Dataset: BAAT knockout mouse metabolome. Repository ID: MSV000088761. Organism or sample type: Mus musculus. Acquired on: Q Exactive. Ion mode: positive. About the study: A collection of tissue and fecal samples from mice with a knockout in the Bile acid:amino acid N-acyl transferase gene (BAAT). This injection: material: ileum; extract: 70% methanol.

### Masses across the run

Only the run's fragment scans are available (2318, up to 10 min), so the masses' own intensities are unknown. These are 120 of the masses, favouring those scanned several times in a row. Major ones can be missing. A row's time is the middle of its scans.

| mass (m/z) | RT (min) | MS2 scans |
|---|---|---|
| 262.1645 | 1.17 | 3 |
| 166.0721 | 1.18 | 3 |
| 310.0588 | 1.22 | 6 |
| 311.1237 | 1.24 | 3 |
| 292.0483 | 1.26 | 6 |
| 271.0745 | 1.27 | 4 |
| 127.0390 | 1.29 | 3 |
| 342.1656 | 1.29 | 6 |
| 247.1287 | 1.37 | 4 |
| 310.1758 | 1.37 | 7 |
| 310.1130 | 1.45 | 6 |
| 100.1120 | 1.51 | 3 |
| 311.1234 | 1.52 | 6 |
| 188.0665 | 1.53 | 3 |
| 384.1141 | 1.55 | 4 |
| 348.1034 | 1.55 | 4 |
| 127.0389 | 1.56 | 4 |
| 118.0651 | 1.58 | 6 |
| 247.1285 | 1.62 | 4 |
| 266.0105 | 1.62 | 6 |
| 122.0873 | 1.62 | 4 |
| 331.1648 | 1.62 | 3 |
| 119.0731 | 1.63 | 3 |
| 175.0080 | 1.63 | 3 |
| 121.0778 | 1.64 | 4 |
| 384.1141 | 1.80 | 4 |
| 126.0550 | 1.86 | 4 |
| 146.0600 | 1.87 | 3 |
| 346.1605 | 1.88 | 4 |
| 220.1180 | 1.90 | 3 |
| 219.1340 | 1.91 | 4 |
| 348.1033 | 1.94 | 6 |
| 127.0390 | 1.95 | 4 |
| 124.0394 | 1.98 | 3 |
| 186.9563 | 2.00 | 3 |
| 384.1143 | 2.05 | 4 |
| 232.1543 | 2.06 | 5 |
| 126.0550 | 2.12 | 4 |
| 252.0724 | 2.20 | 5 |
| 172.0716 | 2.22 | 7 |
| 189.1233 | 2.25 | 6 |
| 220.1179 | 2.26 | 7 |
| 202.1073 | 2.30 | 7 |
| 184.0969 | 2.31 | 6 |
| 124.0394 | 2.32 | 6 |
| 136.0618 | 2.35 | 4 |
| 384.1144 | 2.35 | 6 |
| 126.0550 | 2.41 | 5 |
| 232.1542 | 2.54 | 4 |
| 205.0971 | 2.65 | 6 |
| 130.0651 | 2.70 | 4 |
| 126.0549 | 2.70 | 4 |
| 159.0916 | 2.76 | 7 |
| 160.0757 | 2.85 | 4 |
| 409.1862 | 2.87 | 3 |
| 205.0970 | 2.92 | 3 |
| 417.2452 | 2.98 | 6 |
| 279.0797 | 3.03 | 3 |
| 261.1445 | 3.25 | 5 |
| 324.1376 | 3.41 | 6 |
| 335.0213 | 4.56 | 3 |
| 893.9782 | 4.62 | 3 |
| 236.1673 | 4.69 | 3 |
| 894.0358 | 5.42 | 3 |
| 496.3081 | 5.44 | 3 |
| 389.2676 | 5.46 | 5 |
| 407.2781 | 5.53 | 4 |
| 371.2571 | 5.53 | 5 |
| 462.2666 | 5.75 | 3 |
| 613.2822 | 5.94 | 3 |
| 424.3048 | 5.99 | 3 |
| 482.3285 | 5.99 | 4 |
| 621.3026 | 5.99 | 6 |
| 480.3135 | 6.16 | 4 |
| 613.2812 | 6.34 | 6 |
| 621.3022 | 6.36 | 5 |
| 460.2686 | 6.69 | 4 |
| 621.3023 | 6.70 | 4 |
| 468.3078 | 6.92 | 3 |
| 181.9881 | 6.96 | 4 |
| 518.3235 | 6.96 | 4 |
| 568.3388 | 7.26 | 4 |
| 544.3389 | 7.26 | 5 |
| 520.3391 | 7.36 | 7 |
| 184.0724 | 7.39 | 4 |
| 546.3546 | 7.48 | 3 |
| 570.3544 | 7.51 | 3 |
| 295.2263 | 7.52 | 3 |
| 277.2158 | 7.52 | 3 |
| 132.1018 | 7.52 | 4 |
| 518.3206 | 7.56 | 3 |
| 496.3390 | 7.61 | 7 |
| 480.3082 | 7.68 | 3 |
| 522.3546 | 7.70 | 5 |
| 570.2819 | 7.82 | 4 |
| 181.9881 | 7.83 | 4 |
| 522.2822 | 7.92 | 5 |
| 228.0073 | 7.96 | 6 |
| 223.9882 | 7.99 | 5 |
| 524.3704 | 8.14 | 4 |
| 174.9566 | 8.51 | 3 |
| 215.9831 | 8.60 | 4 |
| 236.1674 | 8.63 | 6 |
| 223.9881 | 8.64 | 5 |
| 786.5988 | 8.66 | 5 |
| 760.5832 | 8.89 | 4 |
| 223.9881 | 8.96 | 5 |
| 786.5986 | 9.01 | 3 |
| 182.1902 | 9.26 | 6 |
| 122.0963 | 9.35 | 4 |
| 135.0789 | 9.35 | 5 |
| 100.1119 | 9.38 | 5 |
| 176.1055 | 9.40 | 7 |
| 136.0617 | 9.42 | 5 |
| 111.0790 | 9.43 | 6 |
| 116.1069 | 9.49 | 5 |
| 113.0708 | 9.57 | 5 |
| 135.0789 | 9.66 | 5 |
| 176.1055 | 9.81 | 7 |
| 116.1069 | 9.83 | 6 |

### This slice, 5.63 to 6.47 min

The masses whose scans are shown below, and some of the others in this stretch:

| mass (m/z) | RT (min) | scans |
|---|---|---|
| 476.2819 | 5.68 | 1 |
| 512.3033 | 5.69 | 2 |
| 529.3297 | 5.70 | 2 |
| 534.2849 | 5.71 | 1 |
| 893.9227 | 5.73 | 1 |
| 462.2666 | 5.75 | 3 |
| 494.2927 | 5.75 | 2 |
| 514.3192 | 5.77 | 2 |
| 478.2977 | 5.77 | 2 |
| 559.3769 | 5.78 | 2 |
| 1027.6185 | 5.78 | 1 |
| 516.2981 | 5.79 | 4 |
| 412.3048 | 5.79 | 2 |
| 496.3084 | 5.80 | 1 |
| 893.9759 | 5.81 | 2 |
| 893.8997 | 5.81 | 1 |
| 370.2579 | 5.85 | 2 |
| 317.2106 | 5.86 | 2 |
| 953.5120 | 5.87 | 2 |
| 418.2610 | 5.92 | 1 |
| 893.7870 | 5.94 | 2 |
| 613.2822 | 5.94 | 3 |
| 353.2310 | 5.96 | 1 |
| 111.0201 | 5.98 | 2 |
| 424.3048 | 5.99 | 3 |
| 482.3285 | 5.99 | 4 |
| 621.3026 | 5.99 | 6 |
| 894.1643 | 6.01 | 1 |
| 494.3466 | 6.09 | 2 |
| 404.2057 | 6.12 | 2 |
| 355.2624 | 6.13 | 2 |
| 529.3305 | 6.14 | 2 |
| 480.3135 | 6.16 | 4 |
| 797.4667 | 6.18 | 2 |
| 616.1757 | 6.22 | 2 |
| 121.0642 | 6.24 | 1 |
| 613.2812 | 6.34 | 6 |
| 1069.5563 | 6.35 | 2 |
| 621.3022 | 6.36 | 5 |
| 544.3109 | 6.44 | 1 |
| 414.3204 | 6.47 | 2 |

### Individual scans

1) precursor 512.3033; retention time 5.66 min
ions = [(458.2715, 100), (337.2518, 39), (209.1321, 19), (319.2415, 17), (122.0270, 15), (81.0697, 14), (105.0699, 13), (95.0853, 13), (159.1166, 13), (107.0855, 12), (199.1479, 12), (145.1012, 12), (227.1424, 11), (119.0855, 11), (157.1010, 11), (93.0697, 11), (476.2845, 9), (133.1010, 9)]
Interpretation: [M+H]+ of C27H45NO6S. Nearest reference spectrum Cys-CA, CC(CCC(=O)NC(CS)C(=O)O)C1CCC2C3C(O)CC4CC(O)CCC4(C)C3CC(O)C12C; the fit is partial, so an isomer is as likely.
Peak assignments: m/z 458.2715 C27H40NO3S+ (loss of 3 H2O); m/z 337.2518 C24H33O+; m/z 319.2415 C24H31+; m/z 227.1424 C16H19O+; m/z 209.1321 C16H17+; m/z 199.1479 C15H19+; m/z 159.1166 C12H15+; m/z 157.1010 C12H13+; m/z 145.1012 C11H13+; m/z 133.1010 C10H13+; m/z 122.0270 C3H8NO2S+; m/z 119.0855 C9H11+; m/z 107.0855 C8H11+; m/z 105.0699 C8H9+; m/z 95.0853 C7H11+; m/z 81.0697 C6H9+

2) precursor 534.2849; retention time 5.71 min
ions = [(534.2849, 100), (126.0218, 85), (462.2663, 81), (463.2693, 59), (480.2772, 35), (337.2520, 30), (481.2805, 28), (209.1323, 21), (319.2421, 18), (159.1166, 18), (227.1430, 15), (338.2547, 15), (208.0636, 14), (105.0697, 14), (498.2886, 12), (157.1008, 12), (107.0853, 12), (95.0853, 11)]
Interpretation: Elutes with scan 1, and together they fit one molecule, C27H45NO6S, as [M+H]+ there and [M+Na]+ here. The ion is then C27H45NNaO6S+.
Peak assignments: m/z 534.2849 C27H45NNaO6S+ precursor; m/z 498.2886 C26H44NO6S+ (loss of CHNa); m/z 480.2772 C26H42NO5S+ (loss of CH3NaO); m/z 462.2663 C26H40NO4S+; m/z 208.0636 C7H14NO4S+; m/z 159.1166 C12H15+; m/z 157.1008 C12H13+; m/z 126.0218 C2H8NO3S+; m/z 107.0853 C8H11+; m/z 105.0697 C8H9+; m/z 95.0853 C7H11+

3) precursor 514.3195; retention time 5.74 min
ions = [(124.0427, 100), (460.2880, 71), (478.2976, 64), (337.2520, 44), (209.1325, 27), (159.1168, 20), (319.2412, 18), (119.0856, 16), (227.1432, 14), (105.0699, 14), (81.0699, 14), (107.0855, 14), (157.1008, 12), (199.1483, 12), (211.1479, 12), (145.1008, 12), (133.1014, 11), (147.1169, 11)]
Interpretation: Likely formula C27H47NO6S ([M+H]+, ion C27H48NO6S+). (p = 0.96). Likely class: Steroids and steroid derivatives.
Possible structures for C27H47NO6S [M+H]+ (probability): CC(CCC(=O)NCCS(C)(=O)=O)C1CCC2C3C(O)CC4CC(O)CCC4(C)C3CC(O)C12C: 45%; CC(CCC(=O)NCCS(C)(=O)=O)C1CCC2C3C(O)C(O)C4CC(O)CCC4(C)C3CCC12C (in silico): 4%; not listed: 51%
Peak assignments: m/z 478.2976 C27H44NO4S+ (loss of 2 H2O); m/z 460.2880 C27H42NO3S+ (loss of 3 H2O); m/z 337.2520 C24H33O+; m/z 319.2412 C24H31+; m/z 227.1432 C16H19O+; m/z 211.1479 C16H19+; m/z 209.1325 C16H17+; m/z 199.1483 C15H19+; m/z 159.1168 C12H15+; m/z 157.1008 C12H13+; m/z 147.1169 C11H15+; m/z 145.1008 C11H13+; m/z 133.1014 C10H13+; m/z 124.0427 C3H10NO2S+; m/z 119.0856 C9H11+; m/z 107.0855 C8H11+; m/z 105.0699 C8H9+; m/z 81.0699 C6H9+

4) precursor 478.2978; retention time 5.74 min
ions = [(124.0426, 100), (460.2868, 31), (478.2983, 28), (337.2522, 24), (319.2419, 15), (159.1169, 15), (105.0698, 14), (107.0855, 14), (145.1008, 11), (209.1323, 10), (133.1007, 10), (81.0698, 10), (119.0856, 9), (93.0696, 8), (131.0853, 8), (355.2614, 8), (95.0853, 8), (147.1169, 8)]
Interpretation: Elutes with scan 3, and together they fit one molecule, C27H47NO6S, as [M+H]+ there and [M+H-2H2O]+ here. So this ion is probably C27H44NO4S+.
Peak assignments: m/z 478.2983 C27H44NO4S+ precursor; m/z 337.2522 C24H33O+; m/z 319.2419 C24H31+; m/z 209.1323 C16H17+; m/z 159.1169 C12H15+; m/z 147.1169 C11H15+; m/z 145.1008 C11H13+; m/z 133.1007 C10H13+; m/z 131.0853 C10H11+; m/z 124.0426 C3H10NO2S+; m/z 119.0856 C9H11+; m/z 107.0855 C8H11+; m/z 105.0698 C8H9+; m/z 95.0853 C7H11+; m/z 93.0696 C7H9+; m/z 81.0698 C6H9+

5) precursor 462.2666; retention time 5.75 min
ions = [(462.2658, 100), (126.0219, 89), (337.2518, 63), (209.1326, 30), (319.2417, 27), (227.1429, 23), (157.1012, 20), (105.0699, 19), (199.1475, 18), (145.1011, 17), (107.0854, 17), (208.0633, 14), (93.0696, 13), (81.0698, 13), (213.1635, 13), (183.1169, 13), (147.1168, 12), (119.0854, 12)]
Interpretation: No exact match. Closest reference: (((7a,12b)-7,12-dihydroxy-24-oxocholan-24-yl)amino)ethanesulfonic acid, CC(CCC(=O)NCCS(=O)(=O)O)C1CCC2C3C(O)CC4CCCCC4(C)C3CC(O)C12C ([M+H-2H2O]+ 464.2829), shifted by -2.0157 (-H2). That gives C26H40NO4S+. Treat the relationship as a lead only.
Peak assignments: m/z 462.2658 C26H40NO4S+ precursor; m/z 337.2518 C24H33O+; m/z 319.2417 C24H31+; m/z 227.1429 C16H19O+; m/z 213.1635 C16H21+; m/z 209.1326 C16H17+; m/z 208.0633 C7H14NO4S+; m/z 199.1475 C15H19+; m/z 183.1169 C14H15+; m/z 157.1012 C12H13+; m/z 147.1168 C11H15+; m/z 145.1011 C11H13+; m/z 126.0219 C2H8NO3S+; m/z 119.0854 C9H11+; m/z 107.0854 C8H11+; m/z 105.0699 C8H9+; m/z 93.0696 C7H9+; m/z 81.0698 C6H9+

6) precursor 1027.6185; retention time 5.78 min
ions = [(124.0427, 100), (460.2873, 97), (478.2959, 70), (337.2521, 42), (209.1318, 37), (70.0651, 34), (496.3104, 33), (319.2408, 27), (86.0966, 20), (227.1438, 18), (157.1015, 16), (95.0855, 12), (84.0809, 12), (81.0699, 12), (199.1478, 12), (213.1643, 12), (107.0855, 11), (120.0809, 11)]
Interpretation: By mass alone: 157.1015 C12H13+, 120.0809 C8H10N+, 107.0855 C8H11+, 95.0855 C7H11+, 86.0966 C5H12N+, 84.0809 C5H10N+, 81.0699 C6H9+, 70.0651 C4H8N+. Often a marker: 86.0966 (leucine or isoleucine immonium), 70.0651 (proline immonium); isomers are possible.

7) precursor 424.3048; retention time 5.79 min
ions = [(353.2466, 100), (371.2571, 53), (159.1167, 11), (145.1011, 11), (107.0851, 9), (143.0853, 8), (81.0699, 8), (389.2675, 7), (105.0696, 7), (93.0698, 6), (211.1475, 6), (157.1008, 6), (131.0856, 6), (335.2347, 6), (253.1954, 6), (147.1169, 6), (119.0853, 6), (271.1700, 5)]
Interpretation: Formula C24H38O5, ion [M+NH4]+. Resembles 3-Dehydrocholic acid (CC(CCC(=O)O)C1CCC2C3C(O)CC4CC(=O)CCC4(C)C3CC(O)C12C) but not peak for peak; possibly an isomer.
Peak assignments: m/z 371.2571 C24H35O3+ (loss of 2 H2O + NH3); m/z 353.2466 C24H33O2+; m/z 211.1475 C16H19+; m/z 159.1167 C12H15+; m/z 157.1008 C12H13+; m/z 147.1169 C11H15+; m/z 145.1011 C11H13+; m/z 143.0853 C11H11+; m/z 131.0856 C10H11+; m/z 119.0853 C9H11+; m/z 107.0851 C8H11+; m/z 105.0696 C8H9+; m/z 93.0698 C7H9+; m/z 81.0699 C6H9+

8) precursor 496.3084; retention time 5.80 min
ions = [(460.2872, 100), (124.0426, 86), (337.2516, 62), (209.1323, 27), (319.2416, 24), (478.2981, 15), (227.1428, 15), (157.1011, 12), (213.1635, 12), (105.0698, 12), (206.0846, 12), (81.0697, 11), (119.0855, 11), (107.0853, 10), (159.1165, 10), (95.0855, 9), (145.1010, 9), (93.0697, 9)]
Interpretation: Appears at about the same time as scan 3, and the two masses fit one molecule, C27H47NO6S, as [M+H]+ there and [M+H-H2O]+ here. That would make the ion C27H46NO5S+.
Peak assignments: m/z 478.2981 C27H44NO4S+ (loss of H2O); m/z 460.2872 C27H42NO3S+ (loss of 2 H2O); m/z 337.2516 C24H33O+; m/z 319.2416 C24H31+; m/z 227.1428 C16H19O+; m/z 213.1635 C16H21+; m/z 209.1323 C16H17+; m/z 206.0846 C8H16NO3S+; m/z 159.1165 C12H15+; m/z 157.1011 C12H13+; m/z 145.1010 C11H13+; m/z 124.0426 C3H10NO2S+; m/z 119.0855 C9H11+; m/z 107.0853 C8H11+; m/z 105.0698 C8H9+; m/z 95.0855 C7H11+; m/z 93.0697 C7H9+; m/z 81.0697 C6H9+

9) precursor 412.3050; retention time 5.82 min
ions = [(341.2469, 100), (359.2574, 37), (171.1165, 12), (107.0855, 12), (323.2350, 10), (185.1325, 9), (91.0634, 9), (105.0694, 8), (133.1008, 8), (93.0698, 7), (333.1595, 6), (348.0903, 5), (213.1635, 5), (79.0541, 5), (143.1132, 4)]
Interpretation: Ion formula C23H42NO5+; adduct and structure open. (p = 1.00). Likely class: Steroids and steroid derivatives.
Peak assignments: m/z 359.2574 C23H35O3+ (loss of 2 H2O + NH3); m/z 341.2469 C23H33O2+; m/z 213.1635 C16H21+; m/z 185.1325 C14H17+; m/z 171.1165 C13H15+; m/z 133.1008 C10H13+; m/z 107.0855 C8H11+; m/z 105.0694 C8H9+; m/z 93.0698 C7H9+; m/z 79.0541 C6H7+

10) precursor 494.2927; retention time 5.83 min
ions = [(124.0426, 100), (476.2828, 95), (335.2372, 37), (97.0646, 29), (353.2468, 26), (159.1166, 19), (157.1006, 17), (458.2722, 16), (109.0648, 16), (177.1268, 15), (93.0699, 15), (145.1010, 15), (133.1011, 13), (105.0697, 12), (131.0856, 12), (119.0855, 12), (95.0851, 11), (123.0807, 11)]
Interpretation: Elutes with scan 1, and the two masses fit one molecule, C27H45NO6S, as [M+H]+ there and [M+H-H2O]+ here. The ion is then C27H44NO5S+.
Possible structures for C27H43NO5S [M+H]+ (probability): CC(CCC(=O)NCCS(C)(=O)=O)C1CCC2C3C(O)CC4=CC(=O)CCC4(C)C3CCC12C (in silico): 18%; not listed: 82%
Peak assignments: m/z 476.2828 C27H42NO4S+ (loss of H2O); m/z 458.2722 C27H40NO3S+ (loss of 2 H2O); m/z 353.2468 C24H33O2+; m/z 335.2372 C24H31O+; m/z 177.1268 C12H17O+; m/z 159.1166 C12H15+; m/z 157.1006 C12H13+; m/z 145.1010 C11H13+; m/z 133.1011 C10H13+; m/z 131.0856 C10H11+; m/z 124.0426 C3H10NO2S+; m/z 123.0807 C8H11O+; m/z 119.0855 C9H11+; m/z 109.0648 C7H9O+; m/z 105.0697 C8H9+; m/z 97.0646 C6H9O+; m/z 95.0851 C7H11+; m/z 93.0699 C7H9+

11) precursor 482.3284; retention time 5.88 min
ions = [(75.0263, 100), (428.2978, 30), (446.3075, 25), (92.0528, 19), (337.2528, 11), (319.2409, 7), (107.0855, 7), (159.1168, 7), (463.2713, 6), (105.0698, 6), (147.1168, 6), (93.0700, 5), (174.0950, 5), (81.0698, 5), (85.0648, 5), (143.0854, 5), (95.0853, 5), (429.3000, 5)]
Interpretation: Likely formula C27H47NO4S ([M+H]+, ion C27H48NO4S+). (p = 0.97).
Possible structures for C27H47NO4S [M+H]+ (probability): CSCCNC(=O)CCC(C)C1CCC2C3C(O)CC4CC(O)CCC4(C)C3CC(O)C12C: 45%; CSCCNC(=O)CCC(C)C1CCC2C3C(O)C(O)C4CC(O)CCC4(C)C3CCC12C: 14%; CSCCNC(=O)CCC(C)C1C(O)CC2C3C(O)CC4CC(O)CCC4(C)C3CCC21C (in silico): 3%; not listed: 38%
Peak assignments: m/z 446.3075 C27H44NO2S+ (loss of 2 H2O); m/z 428.2978 C27H42NOS+ (loss of 3 H2O); m/z 337.2528 C24H33O+; m/z 319.2409 C24H31+; m/z 174.0950 C8H16NOS+; m/z 159.1168 C12H15+; m/z 147.1168 C11H15+; m/z 143.0854 C11H11+; m/z 107.0855 C8H11+; m/z 105.0698 C8H9+; m/z 95.0853 C7H11+; m/z 93.0700 C7H9+; m/z 92.0528 C3H10NS+; m/z 85.0648 C5H9O+; m/z 81.0698 C6H9+; m/z 75.0263 C3H7S+

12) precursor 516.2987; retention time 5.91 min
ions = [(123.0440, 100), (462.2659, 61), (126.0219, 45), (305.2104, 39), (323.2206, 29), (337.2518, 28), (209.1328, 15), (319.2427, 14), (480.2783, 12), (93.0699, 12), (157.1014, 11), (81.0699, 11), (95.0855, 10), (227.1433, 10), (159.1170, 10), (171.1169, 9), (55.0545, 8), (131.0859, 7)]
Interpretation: Ion formula C26H46NO7S+; adduct and structure open. (p = 0.99).
Peak assignments: m/z 480.2783 C26H42NO5S+ (loss of 2 H2O); m/z 462.2659 C26H40NO4S+ (loss of 3 H2O); m/z 337.2518 C24H33O+; m/z 323.2206 C19H31O4+; m/z 319.2427 C24H31+; m/z 305.2104 C19H29O3+; m/z 227.1433 C16H19O+; m/z 209.1328 C16H17+; m/z 171.1169 C13H15+; m/z 159.1170 C12H15+; m/z 157.1014 C12H13+; m/z 131.0859 C10H11+; m/z 126.0219 C2H8NO3S+; m/z 123.0440 C7H7O2+; m/z 95.0855 C7H11+; m/z 93.0699 C7H9+; m/z 81.0699 C6H9+; m/z 55.0545 C4H7+

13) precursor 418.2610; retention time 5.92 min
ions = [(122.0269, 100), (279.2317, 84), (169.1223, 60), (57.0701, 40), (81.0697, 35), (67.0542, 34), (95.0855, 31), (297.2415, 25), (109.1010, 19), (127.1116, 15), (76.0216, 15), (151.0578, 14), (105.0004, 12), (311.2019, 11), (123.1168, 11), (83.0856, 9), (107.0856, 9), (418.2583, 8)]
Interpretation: Likely formula C21H39NO5S ([M+H]+, ion C21H40NO5S+). (p = 0.86).
Peak assignments: m/z 418.2583 C21H40NO5S+ precursor; m/z 297.2415 C18H33O3+; m/z 279.2317 C18H31O2+; m/z 169.1223 C10H17O2+; m/z 151.0578 C9H11S+; m/z 127.1116 C8H15O+; m/z 123.1168 C9H15+; m/z 122.0269 C3H8NO2S+; m/z 109.1010 C8H13+; m/z 107.0856 C8H11+; m/z 105.0004 C3H5O2S+; m/z 95.0855 C7H11+; m/z 83.0856 C6H11+; m/z 81.0697 C6H9+; m/z 76.0216 C2H6NS+; m/z 67.0542 C5H7+; m/z 57.0701 C4H9+

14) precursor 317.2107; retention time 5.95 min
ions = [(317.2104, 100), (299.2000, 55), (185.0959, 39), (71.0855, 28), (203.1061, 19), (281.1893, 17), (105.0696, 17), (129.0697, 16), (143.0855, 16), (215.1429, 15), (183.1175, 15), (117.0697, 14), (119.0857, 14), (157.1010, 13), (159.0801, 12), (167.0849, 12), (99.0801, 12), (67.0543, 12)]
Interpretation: Ion formula C20H29O3+; adduct and structure open. Possibly formed in the source. (p = 1.00).
Peak assignments: m/z 317.2104 C20H29O3+ precursor; m/z 299.2000 C20H27O2+ (loss of H2O); m/z 281.1893 C20H25O+ (loss of 2 H2O); m/z 215.1429 C15H19O+; m/z 203.1061 C13H15O2+; m/z 185.0959 C13H13O+; m/z 183.1175 C14H15+; m/z 167.0849 C13H11+; m/z 159.0801 C11H11O+; m/z 157.1010 C12H13+; m/z 143.0855 C11H11+; m/z 129.0697 C10H9+; m/z 119.0857 C9H11+; m/z 117.0697 C9H9+; m/z 105.0696 C8H9+; m/z 99.0801 C6H11O+; m/z 71.0855 C5H11+; m/z 67.0543 C5H7+

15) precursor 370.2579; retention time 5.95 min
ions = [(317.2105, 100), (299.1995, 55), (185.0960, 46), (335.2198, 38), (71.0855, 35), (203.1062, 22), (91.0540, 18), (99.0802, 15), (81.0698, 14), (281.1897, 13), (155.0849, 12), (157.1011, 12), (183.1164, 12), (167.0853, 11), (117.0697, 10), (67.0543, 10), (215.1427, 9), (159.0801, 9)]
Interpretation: Likely formula C20H32O5 ([M+NH4]+, ion C20H36NO5+). (p = 0.97).
Possible structures for C20H32O5 [M+NH4]+ (probability): 13,14-dihydro-15-keto Prostaglandin E2, CCCCCC(=O)CCC1C(O)CC(=O)C1CC=CCCCC(=O)O: 32%; not listed: 68%
Peak assignments: m/z 317.2105 C20H29O3+ (loss of 2 H2O + NH3); m/z 299.1995 C20H27O2+; m/z 281.1897 C20H25O+; m/z 203.1062 C13H15O2+; m/z 185.0960 C13H13O+; m/z 183.1164 C14H15+; m/z 167.0853 C13H11+; m/z 159.0801 C11H11O+; m/z 157.1011 C12H13+; m/z 155.0849 C12H11+; m/z 117.0697 C9H9+; m/z 99.0802 C6H11O+; m/z 91.0540 C7H7+; m/z 81.0698 C6H9+; m/z 71.0855 C5H11+; m/z 67.0543 C5H7+

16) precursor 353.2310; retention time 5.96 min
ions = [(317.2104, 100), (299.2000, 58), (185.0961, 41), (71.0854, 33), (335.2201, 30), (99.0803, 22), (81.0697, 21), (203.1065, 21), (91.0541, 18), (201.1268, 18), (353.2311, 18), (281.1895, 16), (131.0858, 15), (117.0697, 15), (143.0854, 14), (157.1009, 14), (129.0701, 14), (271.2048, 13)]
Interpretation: Likely formula C20H32O5 ([M+H]+, ion C20H33O5+). (p = 0.79).
Peak assignments: m/z 353.2311 C20H33O5+ precursor; m/z 335.2201 C20H31O4+ (loss of H2O); m/z 317.2104 C20H29O3+ (loss of 2 H2O); m/z 299.2000 C20H27O2+ (loss of 3 H2O); m/z 281.1895 C20H25O+; m/z 271.2048 C19H27O+; m/z 185.0961 C13H13O+; m/z 157.1009 C12H13+; m/z 143.0854 C11H11+; m/z 131.0858 C10H11+; m/z 129.0701 C10H9+; m/z 117.0697 C9H9+; m/z 99.0803 C6H11O+; m/z 91.0541 C7H7+; m/z 81.0697 C6H9+; m/z 71.0854 C5H11+

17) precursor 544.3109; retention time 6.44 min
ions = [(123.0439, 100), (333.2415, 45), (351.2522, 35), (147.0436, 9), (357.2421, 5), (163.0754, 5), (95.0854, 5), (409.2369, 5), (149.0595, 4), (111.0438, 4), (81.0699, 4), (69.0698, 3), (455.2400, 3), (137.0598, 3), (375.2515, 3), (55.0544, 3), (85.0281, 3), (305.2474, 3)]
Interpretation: Likely formula C27H42O10 ([M+NH4]+, ion C27H46NO10+). (p = 0.85).
Possible structures for C27H42O10 [M+NH4]+ (probability): O=C(O)CCCCCCCCCCCCCCc1cc(O)cc(OC2OC(C(=O)O)C(O)C(O)C2O)c1 (in silico): 15%; not listed: 85%
Peak assignments: m/z 409.2369 C26H33O4+; m/z 351.2522 C21H35O4+; m/z 333.2415 C21H33O3+; m/z 163.0754 C10H11O2+; m/z 149.0595 C9H9O2+; m/z 147.0436 C9H7O2+; m/z 123.0439 C7H7O2+; m/z 111.0438 C6H7O2+; m/z 95.0854 C7H11+

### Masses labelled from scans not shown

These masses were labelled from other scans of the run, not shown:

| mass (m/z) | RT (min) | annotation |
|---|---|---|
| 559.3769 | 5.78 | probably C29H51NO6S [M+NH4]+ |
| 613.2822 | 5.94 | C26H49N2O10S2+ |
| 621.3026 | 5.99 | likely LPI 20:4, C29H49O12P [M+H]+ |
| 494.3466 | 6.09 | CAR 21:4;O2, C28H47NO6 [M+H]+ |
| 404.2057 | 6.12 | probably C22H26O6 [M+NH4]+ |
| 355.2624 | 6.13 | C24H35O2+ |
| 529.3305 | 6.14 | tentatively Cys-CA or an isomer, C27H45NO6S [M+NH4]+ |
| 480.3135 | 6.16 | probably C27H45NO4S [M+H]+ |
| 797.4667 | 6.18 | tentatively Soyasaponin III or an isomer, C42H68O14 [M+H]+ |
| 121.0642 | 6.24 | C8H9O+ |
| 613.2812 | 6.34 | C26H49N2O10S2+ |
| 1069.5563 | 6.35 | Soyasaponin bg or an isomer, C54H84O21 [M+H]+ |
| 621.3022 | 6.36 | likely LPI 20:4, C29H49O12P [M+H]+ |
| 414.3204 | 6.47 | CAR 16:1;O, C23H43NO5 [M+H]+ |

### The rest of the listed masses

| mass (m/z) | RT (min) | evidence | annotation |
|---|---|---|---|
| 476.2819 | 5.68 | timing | probably [M+H-2H2O]+ of the molecule that gives 512.3033 (tentatively Cys-CA or an isomer) |
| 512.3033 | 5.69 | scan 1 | tentatively Cys-CA or an isomer, C27H45NO6S [M+H]+ |
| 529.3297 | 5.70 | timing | probably [M+NH4]+ of the molecule that gives 512.3033 (tentatively Cys-CA or an isomer) |
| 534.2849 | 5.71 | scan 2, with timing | probably [M+Na]+ of the molecule that gives 512.3033 (tentatively Cys-CA or an isomer) |
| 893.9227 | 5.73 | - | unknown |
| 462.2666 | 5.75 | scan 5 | C26H40NO4S+ |
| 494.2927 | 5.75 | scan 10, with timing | probably [M+H-H2O]+ of the molecule that gives 512.3033 (tentatively Cys-CA or an isomer) |
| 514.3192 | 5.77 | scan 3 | probably C27H47NO6S [M+H]+ |
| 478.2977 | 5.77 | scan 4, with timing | probably [M+H-2H2O]+ of the molecule that gives 514.3192 (C27H47NO6S) |
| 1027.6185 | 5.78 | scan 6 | unknown |
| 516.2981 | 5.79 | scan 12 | C26H46NO7S+ |
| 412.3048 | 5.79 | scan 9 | C23H42NO5+ |
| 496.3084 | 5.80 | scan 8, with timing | probably [M+H-H2O]+ of the molecule that gives 514.3192 (C27H47NO6S) |
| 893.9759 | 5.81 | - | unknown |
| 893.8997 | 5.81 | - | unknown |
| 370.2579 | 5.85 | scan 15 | probably C20H32O5 [M+NH4]+ |
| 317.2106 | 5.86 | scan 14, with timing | probably [M+H-2H2O]+ of the molecule that gives 370.2579 (C20H32O5) |
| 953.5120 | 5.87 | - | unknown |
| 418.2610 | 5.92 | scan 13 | probably C21H39NO5S [M+H]+ |
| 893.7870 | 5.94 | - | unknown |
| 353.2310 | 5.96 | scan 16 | probably C20H32O5 [M+H]+ |
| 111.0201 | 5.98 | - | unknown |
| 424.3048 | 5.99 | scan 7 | tentatively 3-Dehydrocholic acid or an isomer, C24H38O5 [M+NH4]+ |
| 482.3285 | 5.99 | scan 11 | probably C27H47NO4S [M+H]+ |
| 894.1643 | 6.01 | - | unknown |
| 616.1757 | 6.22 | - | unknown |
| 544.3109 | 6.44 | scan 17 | probably C27H42O10 [M+NH4]+ |

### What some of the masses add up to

- At 5.69 min, 5 masses probably come from one molecule, tentatively Cys-CA or an isomer (C27H45NO6S): 512.3033 [M+H]+, 534.2849 [M+Na]+, 529.3297 [M+NH4]+, 494.2927 [M+H-H2O]+ and 476.2819 [M+H-2H2O]+.
- At 5.77 min, 3 masses probably come from one molecule, C27H47NO6S: 514.3192 [M+H]+, 496.3084 [M+H-H2O]+ and 478.2977 [M+H-2H2O]+.
- At 5.85 min, 2 masses probably come from one molecule, C20H32O5: 370.2579 [M+NH4]+ and 317.2106 [M+H-2H2O]+.